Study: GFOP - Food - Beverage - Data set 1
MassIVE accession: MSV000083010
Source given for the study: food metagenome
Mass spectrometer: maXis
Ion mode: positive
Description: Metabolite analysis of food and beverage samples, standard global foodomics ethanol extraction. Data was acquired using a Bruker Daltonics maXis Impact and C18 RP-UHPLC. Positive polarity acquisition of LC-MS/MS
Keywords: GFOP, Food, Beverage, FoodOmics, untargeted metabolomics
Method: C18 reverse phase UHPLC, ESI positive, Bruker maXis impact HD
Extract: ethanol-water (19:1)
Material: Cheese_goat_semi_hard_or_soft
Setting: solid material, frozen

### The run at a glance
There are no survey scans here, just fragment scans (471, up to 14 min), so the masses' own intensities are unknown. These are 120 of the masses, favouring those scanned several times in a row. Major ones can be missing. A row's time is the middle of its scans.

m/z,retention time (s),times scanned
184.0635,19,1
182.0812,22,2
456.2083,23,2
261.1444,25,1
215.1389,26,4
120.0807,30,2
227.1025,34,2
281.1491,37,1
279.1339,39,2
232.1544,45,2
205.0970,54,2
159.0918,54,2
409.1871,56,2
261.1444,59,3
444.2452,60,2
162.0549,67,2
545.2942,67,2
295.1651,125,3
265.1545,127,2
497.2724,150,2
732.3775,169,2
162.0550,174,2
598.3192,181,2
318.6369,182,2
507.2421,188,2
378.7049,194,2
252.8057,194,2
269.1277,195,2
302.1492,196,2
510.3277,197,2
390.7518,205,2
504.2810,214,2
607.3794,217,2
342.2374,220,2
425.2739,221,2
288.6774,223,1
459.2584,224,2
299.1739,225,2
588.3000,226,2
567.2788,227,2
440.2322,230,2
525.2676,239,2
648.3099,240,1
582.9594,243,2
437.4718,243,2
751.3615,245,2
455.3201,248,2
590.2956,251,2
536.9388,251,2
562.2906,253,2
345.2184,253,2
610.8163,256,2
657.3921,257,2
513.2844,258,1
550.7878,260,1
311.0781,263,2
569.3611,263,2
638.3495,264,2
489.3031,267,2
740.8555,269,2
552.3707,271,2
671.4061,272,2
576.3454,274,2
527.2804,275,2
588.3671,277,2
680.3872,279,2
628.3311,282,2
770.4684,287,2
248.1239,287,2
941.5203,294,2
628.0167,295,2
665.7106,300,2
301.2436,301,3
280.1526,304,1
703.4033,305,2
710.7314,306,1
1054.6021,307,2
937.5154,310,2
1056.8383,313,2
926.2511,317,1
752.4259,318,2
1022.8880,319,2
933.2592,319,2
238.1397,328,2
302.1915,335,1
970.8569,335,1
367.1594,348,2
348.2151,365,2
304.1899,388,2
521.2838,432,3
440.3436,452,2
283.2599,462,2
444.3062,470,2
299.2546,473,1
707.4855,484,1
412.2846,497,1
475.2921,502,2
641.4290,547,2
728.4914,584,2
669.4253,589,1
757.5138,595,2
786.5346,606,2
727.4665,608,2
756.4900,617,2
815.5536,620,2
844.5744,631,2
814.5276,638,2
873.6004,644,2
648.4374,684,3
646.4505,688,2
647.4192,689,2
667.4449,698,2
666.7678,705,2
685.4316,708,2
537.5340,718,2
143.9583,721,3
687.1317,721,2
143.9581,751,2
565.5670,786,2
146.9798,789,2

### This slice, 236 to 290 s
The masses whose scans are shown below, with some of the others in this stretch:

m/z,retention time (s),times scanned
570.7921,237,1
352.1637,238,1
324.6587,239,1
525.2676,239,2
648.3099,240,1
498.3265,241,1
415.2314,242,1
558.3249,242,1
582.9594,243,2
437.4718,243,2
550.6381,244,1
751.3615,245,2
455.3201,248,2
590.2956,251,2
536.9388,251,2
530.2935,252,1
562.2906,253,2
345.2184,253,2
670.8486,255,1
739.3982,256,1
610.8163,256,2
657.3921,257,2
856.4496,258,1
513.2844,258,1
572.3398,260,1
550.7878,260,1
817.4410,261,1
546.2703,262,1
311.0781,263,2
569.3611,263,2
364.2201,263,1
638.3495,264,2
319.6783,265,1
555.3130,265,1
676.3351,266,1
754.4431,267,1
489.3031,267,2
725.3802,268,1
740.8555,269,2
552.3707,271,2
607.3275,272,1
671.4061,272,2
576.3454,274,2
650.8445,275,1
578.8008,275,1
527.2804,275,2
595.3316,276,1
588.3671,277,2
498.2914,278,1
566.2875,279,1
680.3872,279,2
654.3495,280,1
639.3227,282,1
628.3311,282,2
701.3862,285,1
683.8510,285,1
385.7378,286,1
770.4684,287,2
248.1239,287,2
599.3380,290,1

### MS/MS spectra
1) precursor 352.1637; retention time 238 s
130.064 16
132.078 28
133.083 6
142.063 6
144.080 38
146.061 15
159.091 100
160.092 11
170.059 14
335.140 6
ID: [M+H]+, C20H21N3O3, NC(Cc1c[nH]c2ccccc12)C(=O)NC(Cc1ccccc1)C(=O)O, Trp-Phe [level 2]. Compound class: Carboxylic acids and derivatives.
Peaks: m/z 130.064 C9H8N+ indolylmethyl (quinolinium) | m/z 144.080 C10H10N+ | m/z 159.091 C10H11N2+ tryptophan immonium | m/z 170.059 C11H8NO+ loss of C9H14N2O2

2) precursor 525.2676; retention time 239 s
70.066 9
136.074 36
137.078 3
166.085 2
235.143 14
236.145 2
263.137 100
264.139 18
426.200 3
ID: Best ion formula, uncertain: C28H37N4O6+. A better scan would help confirm this. Confidence 0.86.
Peaks: m/z 70.066 C4H8N+ | m/z 235.143 C13H19N2O2+ | m/z 263.137 C14H19N2O3+

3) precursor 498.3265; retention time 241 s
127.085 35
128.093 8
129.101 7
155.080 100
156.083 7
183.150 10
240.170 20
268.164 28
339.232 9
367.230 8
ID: Ion C24H44N5O6+, likely [M+H]+ of C24H43N5O6; structure open. Confidence 0.96. Likely class: Polypeptides.
Peaks: m/z 155.080 C5H9N5O+• | m/z 183.150 C10H19N2O+ | m/z 240.170 C12H22N3O2+ | m/z 268.164 C13H22N3O3+

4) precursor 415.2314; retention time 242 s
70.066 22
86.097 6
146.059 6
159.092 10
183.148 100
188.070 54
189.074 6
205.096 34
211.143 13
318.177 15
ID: [M+H]+ of C22H30N4O4; a weak lead is CC(C)CC(NC(=O)C1CCCN1)C(=O)NC(Cc1c[nH]c2ccccc12)C(=O)O or something close to it. Confidence 0.52. Likely class: Carboxylic acids and derivatives.
Peaks: m/z 70.066 C4H8N+ | m/z 86.097 C5H12N+ | m/z 159.092 C10H11N2+ | m/z 183.148 C10H19N2O+ | m/z 188.070 C11H10NO2+ | m/z 205.096 C11H13N2O2+ | m/z 211.143 C11H19N2O2+
Ranked candidates for C22H30N4O4 [M+H]+: CC(C)CC(NC(=O)C1CCCN1)C(=O)NC(Cc1c[nH]c2ccccc12)C(=O)O, p=0.27 | CCC(C)C(NC(=O)C1CCCN1)C(=O)NC(Cc1c[nH]c2ccccc12)C(=O)O, p=0.20 | none of these, p=0.53

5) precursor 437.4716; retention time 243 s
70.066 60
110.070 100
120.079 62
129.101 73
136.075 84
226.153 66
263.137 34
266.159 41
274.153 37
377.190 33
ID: Small ions: 70.066 C4H8N+. No confident formula. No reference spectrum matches.

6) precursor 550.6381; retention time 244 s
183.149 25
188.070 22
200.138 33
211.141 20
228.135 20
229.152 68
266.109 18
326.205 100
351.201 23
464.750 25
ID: No confident formula. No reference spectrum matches.

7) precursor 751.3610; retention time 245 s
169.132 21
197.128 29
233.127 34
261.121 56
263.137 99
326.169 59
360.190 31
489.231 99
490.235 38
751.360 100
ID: Likely CC(C)C(NC(=O)C1CCCN1C(=O)C(N)Cc1ccc(O)cc1)C(=O)NC(CCC(=O)O)C(=O)N1CCCC1C(=O)NC(Cc1ccccc1)C(=O)O or a close isomer (C38H50N6O10, [M+H]+). Confidence 0.77. Likely class: Carboxylic acids and derivatives.
Peaks: m/z 169.132 C9H17N2O+ | m/z 197.128 C10H17N2O2+ | m/z 360.190 C19H26N3O4+ | m/z 751.360 C38H51N6O10+ (precursor)

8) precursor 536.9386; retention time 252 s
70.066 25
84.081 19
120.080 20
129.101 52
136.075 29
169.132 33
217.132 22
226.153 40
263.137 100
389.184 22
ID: Small ions: 84.081 C5H10N+, 70.066 C4H8N+. No confident formula. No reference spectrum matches.

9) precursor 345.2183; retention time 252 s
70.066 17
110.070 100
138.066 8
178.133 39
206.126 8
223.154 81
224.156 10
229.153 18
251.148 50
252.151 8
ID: Likely magnesium adduct ion: MgC13H34N2O5Na+. Confidence 0.51.

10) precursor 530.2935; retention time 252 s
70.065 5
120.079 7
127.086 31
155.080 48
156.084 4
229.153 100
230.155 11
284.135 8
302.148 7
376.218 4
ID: Ion C27H40N5O6+, likely [M+H]+ of C27H39N5O6; structure open. Confidence 1.00. Likely class: Polypeptides.
Peaks: m/z 70.065 C4H8N+ | m/z 120.079 C8H10N+ | m/z 127.086 C6H11N2O+ | m/z 155.080 C7H11N2O2+ | m/z 229.153 C11H21N2O3+ | m/z 284.135 C11H18N5O4+ | m/z 302.148 C16H20N3O3+
Ranked candidates for C27H39N5O6 [M+H]+: CCC(C)C(NC(=O)C1CCCN1C(=O)C(Cc1ccccc1)NC(=O)C1CCCN1C(=O)CN)C(=O)O, p=0.49 | CC(C)CC(NC(=O)C1CCCN1C(=O)C(Cc1ccccc1)NC(=O)C1CCCN1C(=O)CN)C(=O)O, p=0.21 | none of these, p=0.30

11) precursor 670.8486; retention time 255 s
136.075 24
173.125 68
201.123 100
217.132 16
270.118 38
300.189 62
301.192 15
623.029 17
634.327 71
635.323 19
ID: No confident formula. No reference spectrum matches.

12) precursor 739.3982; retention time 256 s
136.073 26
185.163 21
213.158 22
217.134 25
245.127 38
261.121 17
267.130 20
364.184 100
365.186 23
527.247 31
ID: C40H49F2N10O2+ fits the precursor's mass; [M+H]+ of C40H48F2N10O2. Structure not assigned.

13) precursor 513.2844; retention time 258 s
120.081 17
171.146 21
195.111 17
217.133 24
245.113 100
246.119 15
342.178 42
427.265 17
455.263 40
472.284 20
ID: Best ion formula, uncertain: C26H37N6O5+. The call may need more than this one scan. Confidence 0.64.
Peaks: m/z 120.081 C8H10N+ | m/z 217.133 C13H17N2O+ | m/z 455.263 C25H35N4O4+ loss of CH2N2O
Ranked candidates for C26H36N6O5 [M+H]+: Angiotensin I/II (5-8), CCC(C)C(N)C(=O)NC(Cc1cnc[nH]1)C(=O)N1CCCC1C(=O)NC(Cc1ccccc1)C(=O)O, p=0.29 | CC(C)CC(N)C(=O)NC(Cc1cnc[nH]1)C(=O)N1CCCC1C(=O)NC(Cc1ccccc1)C(=O)O (in silico), p=0.03 | none of these, p=0.68

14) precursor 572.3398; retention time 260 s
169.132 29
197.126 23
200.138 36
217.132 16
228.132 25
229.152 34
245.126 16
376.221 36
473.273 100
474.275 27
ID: [M+H]+ of C30H45N5O6; a weak lead is CC(C)CC(NC(=O)C(Cc1ccccc1)NC(=O)C1CCCN1C(=O)C1CCCN1C(=O)C(N)C(C)C)C(=O)O or something close to it. Confidence 0.52.
Peaks: m/z 169.132 C9H17N2O+ | m/z 197.126 C8H15N5O+• | m/z 200.138 C9H18N3O2+ | m/z 473.273 C25H37N4O5+ loss of C5H9NO
Ranked candidates for C30H45N5O6 [M+H]+: CC(C)CC(NC(=O)C(Cc1ccccc1)NC(=O)C1CCCN1C(=O)C1CCCN1C(=O)C(N)C(C)C)C(=O)O, p=0.18 | CCC(C)C(NC(=O)C(Cc1ccccc1)NC(=O)C1CCCN1C(=O)C1CCCN1C(=O)C(N)C(C)C)C(=O)O (in silico), p=0.04 | CC(C)CC(NC(=O)C1CCCN1C(=O)C(Cc1ccccc1)NC(=O)C1CCCN1C(=O)C(N)C(C)C)C(=O)O (in silico), p=0.03 | none of these, p=0.75

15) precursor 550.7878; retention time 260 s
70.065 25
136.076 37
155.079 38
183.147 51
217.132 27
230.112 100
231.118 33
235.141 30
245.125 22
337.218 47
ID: Small ions: 70.065 C4H8N+. No confident formula. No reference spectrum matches.

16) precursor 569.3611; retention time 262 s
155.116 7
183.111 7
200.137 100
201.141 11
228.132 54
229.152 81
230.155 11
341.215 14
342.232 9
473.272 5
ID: Ion C27H49N6O7+, likely [M+H]+ of C27H48N6O7; structure open. A better scan would help confirm this. Confidence 0.78.
Peaks: m/z 228.132 C8H16N6O2+• | m/z 342.232 C12H32N5O6+

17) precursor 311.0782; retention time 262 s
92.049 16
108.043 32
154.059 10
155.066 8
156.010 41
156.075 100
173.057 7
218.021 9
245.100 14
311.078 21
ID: C12H14N4O4S, seen as [M+H]+. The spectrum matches Sulfadoxine, c1cc(S(=O)(=O)Nc2ncnc(OC)c2OC)ccc1N (MSI level 2). Could also be Sulfadimethoxine (COc1cc(NS(=O)(=O)c2ccc(N)cc2)nc(OC)n1). Belongs to Benzenoids > Benzene and substituted derivatives.
Peaks: m/z 92.049 C6H6N+ | m/z 108.043 C6H6NO+ | m/z 156.010 C4H4N4OS+• | m/z 311.078 C12H15N4O4S+ (precursor)

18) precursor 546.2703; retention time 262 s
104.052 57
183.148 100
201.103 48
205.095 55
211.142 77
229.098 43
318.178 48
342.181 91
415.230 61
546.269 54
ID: No confident formula. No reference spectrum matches.

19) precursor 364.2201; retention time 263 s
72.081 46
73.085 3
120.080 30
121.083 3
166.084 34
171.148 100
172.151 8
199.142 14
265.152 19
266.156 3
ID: Ion C19H30N3O4+, likely [M+H]+ of C19H29N3O4; structure open. Confidence 0.95. Likely class: Polypeptides.
Peaks: m/z 72.081 C4H10N+ | m/z 120.080 C8H10N+ | m/z 171.148 C9H19N2O+ loss of C10H11NO3 | m/z 199.142 C10H19N2O2+ loss of C9H11NO2
Ranked candidates for C19H29N3O4 [M+H]+: Val-Val-Phe, CC(C)C(N)C(=O)NC(C(=O)NC(Cc1ccccc1)C(=O)O)C(C)C, p=0.29 | none of these, p=0.71

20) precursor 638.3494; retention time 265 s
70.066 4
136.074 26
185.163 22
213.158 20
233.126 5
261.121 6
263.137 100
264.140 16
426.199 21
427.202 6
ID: Best ion formula, uncertain: C34H48N5O7+. A better scan would help confirm this. Confidence 0.75.

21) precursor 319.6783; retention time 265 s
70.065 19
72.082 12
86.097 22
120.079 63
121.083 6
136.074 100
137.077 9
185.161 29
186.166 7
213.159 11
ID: Small ions: 86.097 C5H12N+, 70.065 C4H8N+. No confident formula. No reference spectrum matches.

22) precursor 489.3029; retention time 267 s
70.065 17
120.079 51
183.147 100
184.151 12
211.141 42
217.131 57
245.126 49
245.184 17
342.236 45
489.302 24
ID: Best ion formula, uncertain: C26H41N4O5+. A better scan would help confirm this. Confidence 0.73.
Peaks: m/z 70.065 C4H8N+ | m/z 211.141 C6H19N4O4+ | m/z 342.236 C17H32N3O4+ loss of C9H9NO | m/z 489.302 C26H41N4O5+ (precursor)

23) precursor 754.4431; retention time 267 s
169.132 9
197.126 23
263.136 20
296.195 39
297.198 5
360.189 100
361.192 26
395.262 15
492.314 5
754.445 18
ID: Best ion formula, uncertain: C39H60N7O8+. Confidence 0.69.
Peaks: m/z 197.126 C8H15N5O+• | m/z 754.445 C39H60N7O8+ (precursor)
Ranked candidates for C39H59N7O8 [M+H]+: CC(C)C(NC(=O)C1CCCN1)C(=O)NC(C(=O)NC(C(=O)N1CCCC1C(=O)N1CCCC1C(=O)NC(Cc1ccccc1)C(=O)O)C(C)C)C(C)C (in silico), p=0.07 | CC(C)C(N)C(=O)N1CCCC1C(=O)NC(C(=O)NC(C(=O)N1CCCC1C(=O)N1CCCC1C(=O)NC(Cc1ccccc1)C(=O)O)C(C)C)C(C)C (in silico), p=0.03 | none of these, p=0.90

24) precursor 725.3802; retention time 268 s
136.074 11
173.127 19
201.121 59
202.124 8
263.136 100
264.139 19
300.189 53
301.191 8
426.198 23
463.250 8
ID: Ion C37H53N6O9+, likely [M+H]+ of C37H52N6O9; structure open. Confidence 0.82. Likely class: Carboxylic acids and derivatives. A better scan would help confirm this.
Peaks: m/z 300.189 C9H26N5O6+ | m/z 426.198 C18H28N5O7+

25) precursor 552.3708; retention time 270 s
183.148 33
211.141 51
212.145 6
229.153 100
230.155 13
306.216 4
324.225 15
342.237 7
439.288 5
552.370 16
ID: Ion C28H50N5O6+, likely [M+H]+ of C28H49N5O6; structure open. Confidence 0.98. Likely class: Carboxylic acids and derivatives.
Peaks: m/z 211.141 C9H17N5O+• | m/z 342.237 C17H32N3O4+ | m/z 439.288 C22H39N4O5+ loss of C6H11NO | m/z 552.370 C28H50N5O6+ (precursor)
Ranked candidates for C28H49N5O6 [M+H]+: CC(C)CC(N)C(=O)N1CCCC1C(=O)NC(CC(C)C)C(=O)N1CCCC1C(=O)NC(CC(C)C)C(=O)O, p=0.33 | CCC(C)C(N)C(=O)N1CCCC1C(=O)NC(C(=O)N1CCCC1C(=O)NC(C(=O)O)C(C)CC)C(C)CC (in silico), p=0.10 | none of these, p=0.57

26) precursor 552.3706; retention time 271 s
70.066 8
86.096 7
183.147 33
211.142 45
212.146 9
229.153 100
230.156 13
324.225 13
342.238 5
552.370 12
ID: Ion C28H50N5O6+, likely [M+H]+ of C28H49N5O6; structure open. Confidence 0.97. Likely class: Carboxylic acids and derivatives.
Peaks: m/z 70.066 C4H8N+ | m/z 86.096 C5H12N+ | m/z 211.142 C9H17N5O+• | m/z 324.225 C12H30N5O5+ | m/z 342.238 C17H32N3O4+ | m/z 552.370 C28H50N5O6+ (precursor)
Ranked candidates for C28H49N5O6 [M+H]+: CC(C)CC(N)C(=O)N1CCCC1C(=O)NC(CC(C)C)C(=O)N1CCCC1C(=O)NC(CC(C)C)C(=O)O, p=0.33 | CCC(C)C(N)C(=O)N1CCCC1C(=O)NC(C(=O)N1CCCC1C(=O)NC(C(=O)O)C(C)CC)C(C)CC (in silico), p=0.10 | none of these, p=0.57

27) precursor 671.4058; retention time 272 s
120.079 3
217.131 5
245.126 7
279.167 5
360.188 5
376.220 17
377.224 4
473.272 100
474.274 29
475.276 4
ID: [M+H]+ of C35H54N6O7; a weak lead is CC(C)CC(NC(=O)C(Cc1ccccc1)NC(=O)C1CCCN1C(=O)C1CCCN1C(=O)C(NC(=O)C(N)C(C)C)C(C)C)C(=O)O or something close to it. Confidence 0.58. Likely class: Polypeptides.
Peaks: m/z 279.167 C10H23N4O5+

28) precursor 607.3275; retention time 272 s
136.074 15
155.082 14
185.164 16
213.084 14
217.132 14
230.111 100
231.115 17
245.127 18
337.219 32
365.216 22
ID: No confident formula. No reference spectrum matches.

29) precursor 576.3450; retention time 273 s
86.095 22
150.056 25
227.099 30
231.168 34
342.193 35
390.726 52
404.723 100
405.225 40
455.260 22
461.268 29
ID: Small ions: 86.095 C5H12N+. No confident formula. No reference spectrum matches.

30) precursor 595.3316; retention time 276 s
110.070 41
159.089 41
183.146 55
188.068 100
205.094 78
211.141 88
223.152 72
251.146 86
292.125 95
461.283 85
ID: No confident formula. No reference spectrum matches.

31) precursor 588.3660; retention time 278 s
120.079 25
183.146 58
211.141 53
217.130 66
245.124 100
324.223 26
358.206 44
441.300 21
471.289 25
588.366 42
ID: No confident formula. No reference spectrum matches.

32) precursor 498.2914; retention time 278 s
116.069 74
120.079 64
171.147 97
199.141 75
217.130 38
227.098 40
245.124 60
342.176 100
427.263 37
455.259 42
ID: No confident formula. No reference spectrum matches.

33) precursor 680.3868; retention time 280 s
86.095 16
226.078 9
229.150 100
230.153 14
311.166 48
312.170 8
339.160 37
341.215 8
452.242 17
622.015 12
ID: Formula C40H47F2N7O ([M+H]+), rings plus double bonds: 20. No structure assigned.
Peaks: m/z 86.095 C5H12N+ | m/z 229.150 C12H19F2N2+ | m/z 452.242 C28H30N5O+

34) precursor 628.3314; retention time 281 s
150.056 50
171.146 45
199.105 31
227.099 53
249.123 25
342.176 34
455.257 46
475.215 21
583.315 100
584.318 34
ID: No confident formula. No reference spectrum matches.

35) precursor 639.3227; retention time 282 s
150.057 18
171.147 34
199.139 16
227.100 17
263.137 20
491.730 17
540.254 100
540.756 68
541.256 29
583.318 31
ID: No confident formula. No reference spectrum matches.

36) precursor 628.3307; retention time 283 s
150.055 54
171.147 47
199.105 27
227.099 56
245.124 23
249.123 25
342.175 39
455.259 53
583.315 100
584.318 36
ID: No confident formula. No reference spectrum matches.

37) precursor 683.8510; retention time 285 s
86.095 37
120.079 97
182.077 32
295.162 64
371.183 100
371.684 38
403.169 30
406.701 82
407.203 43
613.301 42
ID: Small ions: 86.095 C5H12N+. No confident formula. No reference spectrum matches.

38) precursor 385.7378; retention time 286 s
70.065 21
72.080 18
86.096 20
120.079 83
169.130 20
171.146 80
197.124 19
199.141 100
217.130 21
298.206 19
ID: Small ions: 86.096 C5H12N+, 72.080 C4H10N+, 70.065 C4H8N+. No confident formula. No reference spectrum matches.

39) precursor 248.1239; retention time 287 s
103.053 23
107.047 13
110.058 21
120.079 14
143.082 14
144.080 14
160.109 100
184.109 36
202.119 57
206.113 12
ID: Mass differences fit C2H2O to 206.113, CH2O2 to 202.119, CH2O2 + H2O to 184.109. Tentative formulas, best first: C9H18N3O5+, score 0.47. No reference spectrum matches.

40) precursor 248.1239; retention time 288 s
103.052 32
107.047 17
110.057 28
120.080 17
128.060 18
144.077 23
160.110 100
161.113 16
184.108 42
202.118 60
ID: Mass differences fit CH2O2 to 202.118, CH2O2 + H2O to 184.108. Tentative formulas, best first: C9H18N3O5+, score 0.39. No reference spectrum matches.

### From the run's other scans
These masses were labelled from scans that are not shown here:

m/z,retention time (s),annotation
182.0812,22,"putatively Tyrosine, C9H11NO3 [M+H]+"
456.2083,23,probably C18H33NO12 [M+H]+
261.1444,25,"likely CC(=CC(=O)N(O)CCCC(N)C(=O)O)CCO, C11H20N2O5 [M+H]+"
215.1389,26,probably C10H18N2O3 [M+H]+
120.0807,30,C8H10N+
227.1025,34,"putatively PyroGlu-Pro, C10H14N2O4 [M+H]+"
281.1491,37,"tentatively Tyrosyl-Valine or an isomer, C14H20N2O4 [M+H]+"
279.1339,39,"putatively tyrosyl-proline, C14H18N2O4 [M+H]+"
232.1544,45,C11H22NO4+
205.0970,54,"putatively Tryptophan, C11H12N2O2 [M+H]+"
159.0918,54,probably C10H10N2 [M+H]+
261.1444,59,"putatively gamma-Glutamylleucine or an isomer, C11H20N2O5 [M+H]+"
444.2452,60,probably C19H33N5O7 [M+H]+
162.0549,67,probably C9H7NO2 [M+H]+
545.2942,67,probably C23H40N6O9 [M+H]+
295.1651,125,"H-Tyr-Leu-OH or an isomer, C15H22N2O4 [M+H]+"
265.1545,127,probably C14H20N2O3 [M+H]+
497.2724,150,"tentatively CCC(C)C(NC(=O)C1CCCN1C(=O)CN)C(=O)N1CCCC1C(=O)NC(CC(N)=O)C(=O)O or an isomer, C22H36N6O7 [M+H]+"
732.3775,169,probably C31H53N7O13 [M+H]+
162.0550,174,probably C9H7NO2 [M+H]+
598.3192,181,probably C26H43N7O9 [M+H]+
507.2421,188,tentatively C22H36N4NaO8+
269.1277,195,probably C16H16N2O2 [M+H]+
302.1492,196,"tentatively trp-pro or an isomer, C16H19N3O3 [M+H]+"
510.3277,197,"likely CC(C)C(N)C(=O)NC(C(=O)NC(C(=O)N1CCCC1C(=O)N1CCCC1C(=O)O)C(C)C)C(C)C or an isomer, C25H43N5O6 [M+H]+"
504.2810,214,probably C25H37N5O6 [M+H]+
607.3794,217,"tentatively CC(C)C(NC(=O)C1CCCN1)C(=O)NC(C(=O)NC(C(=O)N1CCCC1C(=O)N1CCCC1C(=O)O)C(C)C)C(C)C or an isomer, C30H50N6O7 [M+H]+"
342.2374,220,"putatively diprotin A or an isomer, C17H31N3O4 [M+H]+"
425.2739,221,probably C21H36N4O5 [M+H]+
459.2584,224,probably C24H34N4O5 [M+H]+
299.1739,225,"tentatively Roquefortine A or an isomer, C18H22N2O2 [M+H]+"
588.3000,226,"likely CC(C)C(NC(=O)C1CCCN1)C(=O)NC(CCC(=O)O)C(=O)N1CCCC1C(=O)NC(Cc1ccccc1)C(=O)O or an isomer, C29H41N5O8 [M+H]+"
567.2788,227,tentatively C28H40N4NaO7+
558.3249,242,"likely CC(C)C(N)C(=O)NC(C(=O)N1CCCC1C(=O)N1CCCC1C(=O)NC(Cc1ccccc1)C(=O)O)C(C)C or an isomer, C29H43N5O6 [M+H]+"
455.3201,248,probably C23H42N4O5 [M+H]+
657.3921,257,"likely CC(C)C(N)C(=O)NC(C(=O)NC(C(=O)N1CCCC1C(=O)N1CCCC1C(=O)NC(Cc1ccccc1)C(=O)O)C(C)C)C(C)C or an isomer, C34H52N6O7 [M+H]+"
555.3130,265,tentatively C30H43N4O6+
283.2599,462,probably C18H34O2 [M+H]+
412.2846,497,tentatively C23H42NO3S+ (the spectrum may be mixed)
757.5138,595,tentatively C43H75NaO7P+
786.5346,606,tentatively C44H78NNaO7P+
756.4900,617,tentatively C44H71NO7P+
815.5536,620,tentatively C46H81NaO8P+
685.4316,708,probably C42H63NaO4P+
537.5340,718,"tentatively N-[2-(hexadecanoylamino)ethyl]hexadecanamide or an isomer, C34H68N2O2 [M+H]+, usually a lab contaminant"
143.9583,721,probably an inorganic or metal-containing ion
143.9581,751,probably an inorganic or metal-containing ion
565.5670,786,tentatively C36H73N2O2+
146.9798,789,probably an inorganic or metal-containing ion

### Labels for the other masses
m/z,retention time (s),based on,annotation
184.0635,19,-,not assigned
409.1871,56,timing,probably [2M+H]+ of the molecule that gives 205.0970 (putatively Tryptophan)
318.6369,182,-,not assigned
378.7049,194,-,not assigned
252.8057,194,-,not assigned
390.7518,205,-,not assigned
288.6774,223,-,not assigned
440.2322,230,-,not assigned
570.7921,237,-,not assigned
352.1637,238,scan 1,"putatively Trp-Phe, C20H21N3O3 [M+H]+"
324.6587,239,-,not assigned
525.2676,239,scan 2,tentatively C28H37N4O6+
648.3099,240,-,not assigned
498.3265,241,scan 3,probably C24H43N5O6 [M+H]+
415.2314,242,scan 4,"tentatively CC(C)CC(NC(=O)C1CCCN1)C(=O)NC(Cc1c[nH]c2ccccc12)C(=O)O or an isomer, C22H30N4O4 [M+H]+"
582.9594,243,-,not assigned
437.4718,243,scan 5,not assigned
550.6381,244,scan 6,not assigned
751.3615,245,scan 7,"likely CC(C)C(NC(=O)C1CCCN1C(=O)C(N)Cc1ccc(O)cc1)C(=O)NC(CCC(=O)O)C(=O)N1CCCC1C(=O)NC(Cc1ccccc1)C(=O)O or an isomer, C38H50N6O10 [M+H]+"
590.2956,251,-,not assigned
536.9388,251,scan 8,not assigned
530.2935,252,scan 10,probably C27H39N5O6 [M+H]+
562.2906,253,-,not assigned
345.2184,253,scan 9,probably a magnesium adduct ion
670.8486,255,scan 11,not assigned
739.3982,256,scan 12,probably C40H48F2N10O2 [M+H]+
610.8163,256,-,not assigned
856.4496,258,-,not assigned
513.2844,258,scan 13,tentatively C26H37N6O5+
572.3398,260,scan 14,"tentatively CC(C)CC(NC(=O)C(Cc1ccccc1)NC(=O)C1CCCN1C(=O)C1CCCN1C(=O)C(N)C(C)C)C(=O)O or an isomer, C30H45N5O6 [M+H]+"
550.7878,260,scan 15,not assigned
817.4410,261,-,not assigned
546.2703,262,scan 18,not assigned
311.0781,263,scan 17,"putatively Sulfadoxine or an isomer, C12H14N4O4S [M+H]+, often an added standard"
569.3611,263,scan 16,probably C27H48N6O7 [M+H]+
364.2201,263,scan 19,probably C19H29N3O4 [M+H]+
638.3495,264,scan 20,tentatively C34H48N5O7+
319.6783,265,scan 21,not assigned
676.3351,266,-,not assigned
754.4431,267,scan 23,tentatively C39H60N7O8+
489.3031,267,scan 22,tentatively C26H41N4O5+
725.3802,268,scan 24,probably C37H52N6O9 [M+H]+
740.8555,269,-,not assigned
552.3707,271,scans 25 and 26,probably C28H49N5O6 [M+H]+
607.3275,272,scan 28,not assigned
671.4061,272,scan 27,"tentatively CC(C)CC(NC(=O)C(Cc1ccccc1)NC(=O)C1CCCN1C(=O)C1CCCN1C(=O)C(NC(=O)C(N)C(C)C)C(C)C)C(=O)O or an isomer, C35H54N6O7 [M+H]+"
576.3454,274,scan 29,not assigned
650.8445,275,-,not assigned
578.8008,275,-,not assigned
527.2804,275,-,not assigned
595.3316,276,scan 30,not assigned
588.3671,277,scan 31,not assigned
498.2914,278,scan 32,not assigned
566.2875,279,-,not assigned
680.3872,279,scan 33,probably C40H47F2N7O [M+H]+
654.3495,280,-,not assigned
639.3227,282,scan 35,not assigned
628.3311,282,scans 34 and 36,not assigned
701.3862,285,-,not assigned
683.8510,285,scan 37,not assigned
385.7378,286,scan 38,not assigned
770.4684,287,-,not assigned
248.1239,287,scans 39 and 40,not assigned
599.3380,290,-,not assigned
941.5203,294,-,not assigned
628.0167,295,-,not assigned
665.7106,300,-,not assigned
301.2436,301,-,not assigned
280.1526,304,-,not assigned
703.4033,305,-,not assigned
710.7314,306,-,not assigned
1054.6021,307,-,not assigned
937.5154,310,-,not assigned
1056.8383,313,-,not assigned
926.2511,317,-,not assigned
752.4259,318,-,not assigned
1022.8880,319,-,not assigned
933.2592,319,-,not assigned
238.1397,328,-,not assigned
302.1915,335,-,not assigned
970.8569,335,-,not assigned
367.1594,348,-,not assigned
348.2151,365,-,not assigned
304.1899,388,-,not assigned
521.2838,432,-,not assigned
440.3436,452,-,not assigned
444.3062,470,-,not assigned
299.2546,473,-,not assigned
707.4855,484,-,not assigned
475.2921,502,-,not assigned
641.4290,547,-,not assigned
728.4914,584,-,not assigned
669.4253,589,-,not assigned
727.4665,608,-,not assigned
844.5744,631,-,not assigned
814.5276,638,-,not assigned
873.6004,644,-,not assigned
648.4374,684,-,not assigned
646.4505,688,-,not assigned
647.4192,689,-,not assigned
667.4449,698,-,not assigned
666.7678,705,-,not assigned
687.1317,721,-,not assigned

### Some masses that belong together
- At 54 s, 2 masses probably come from one molecule, putatively Tryptophan (C11H12N2O2): 205.0970 [M+H]+ and 409.1871 [2M+H]+.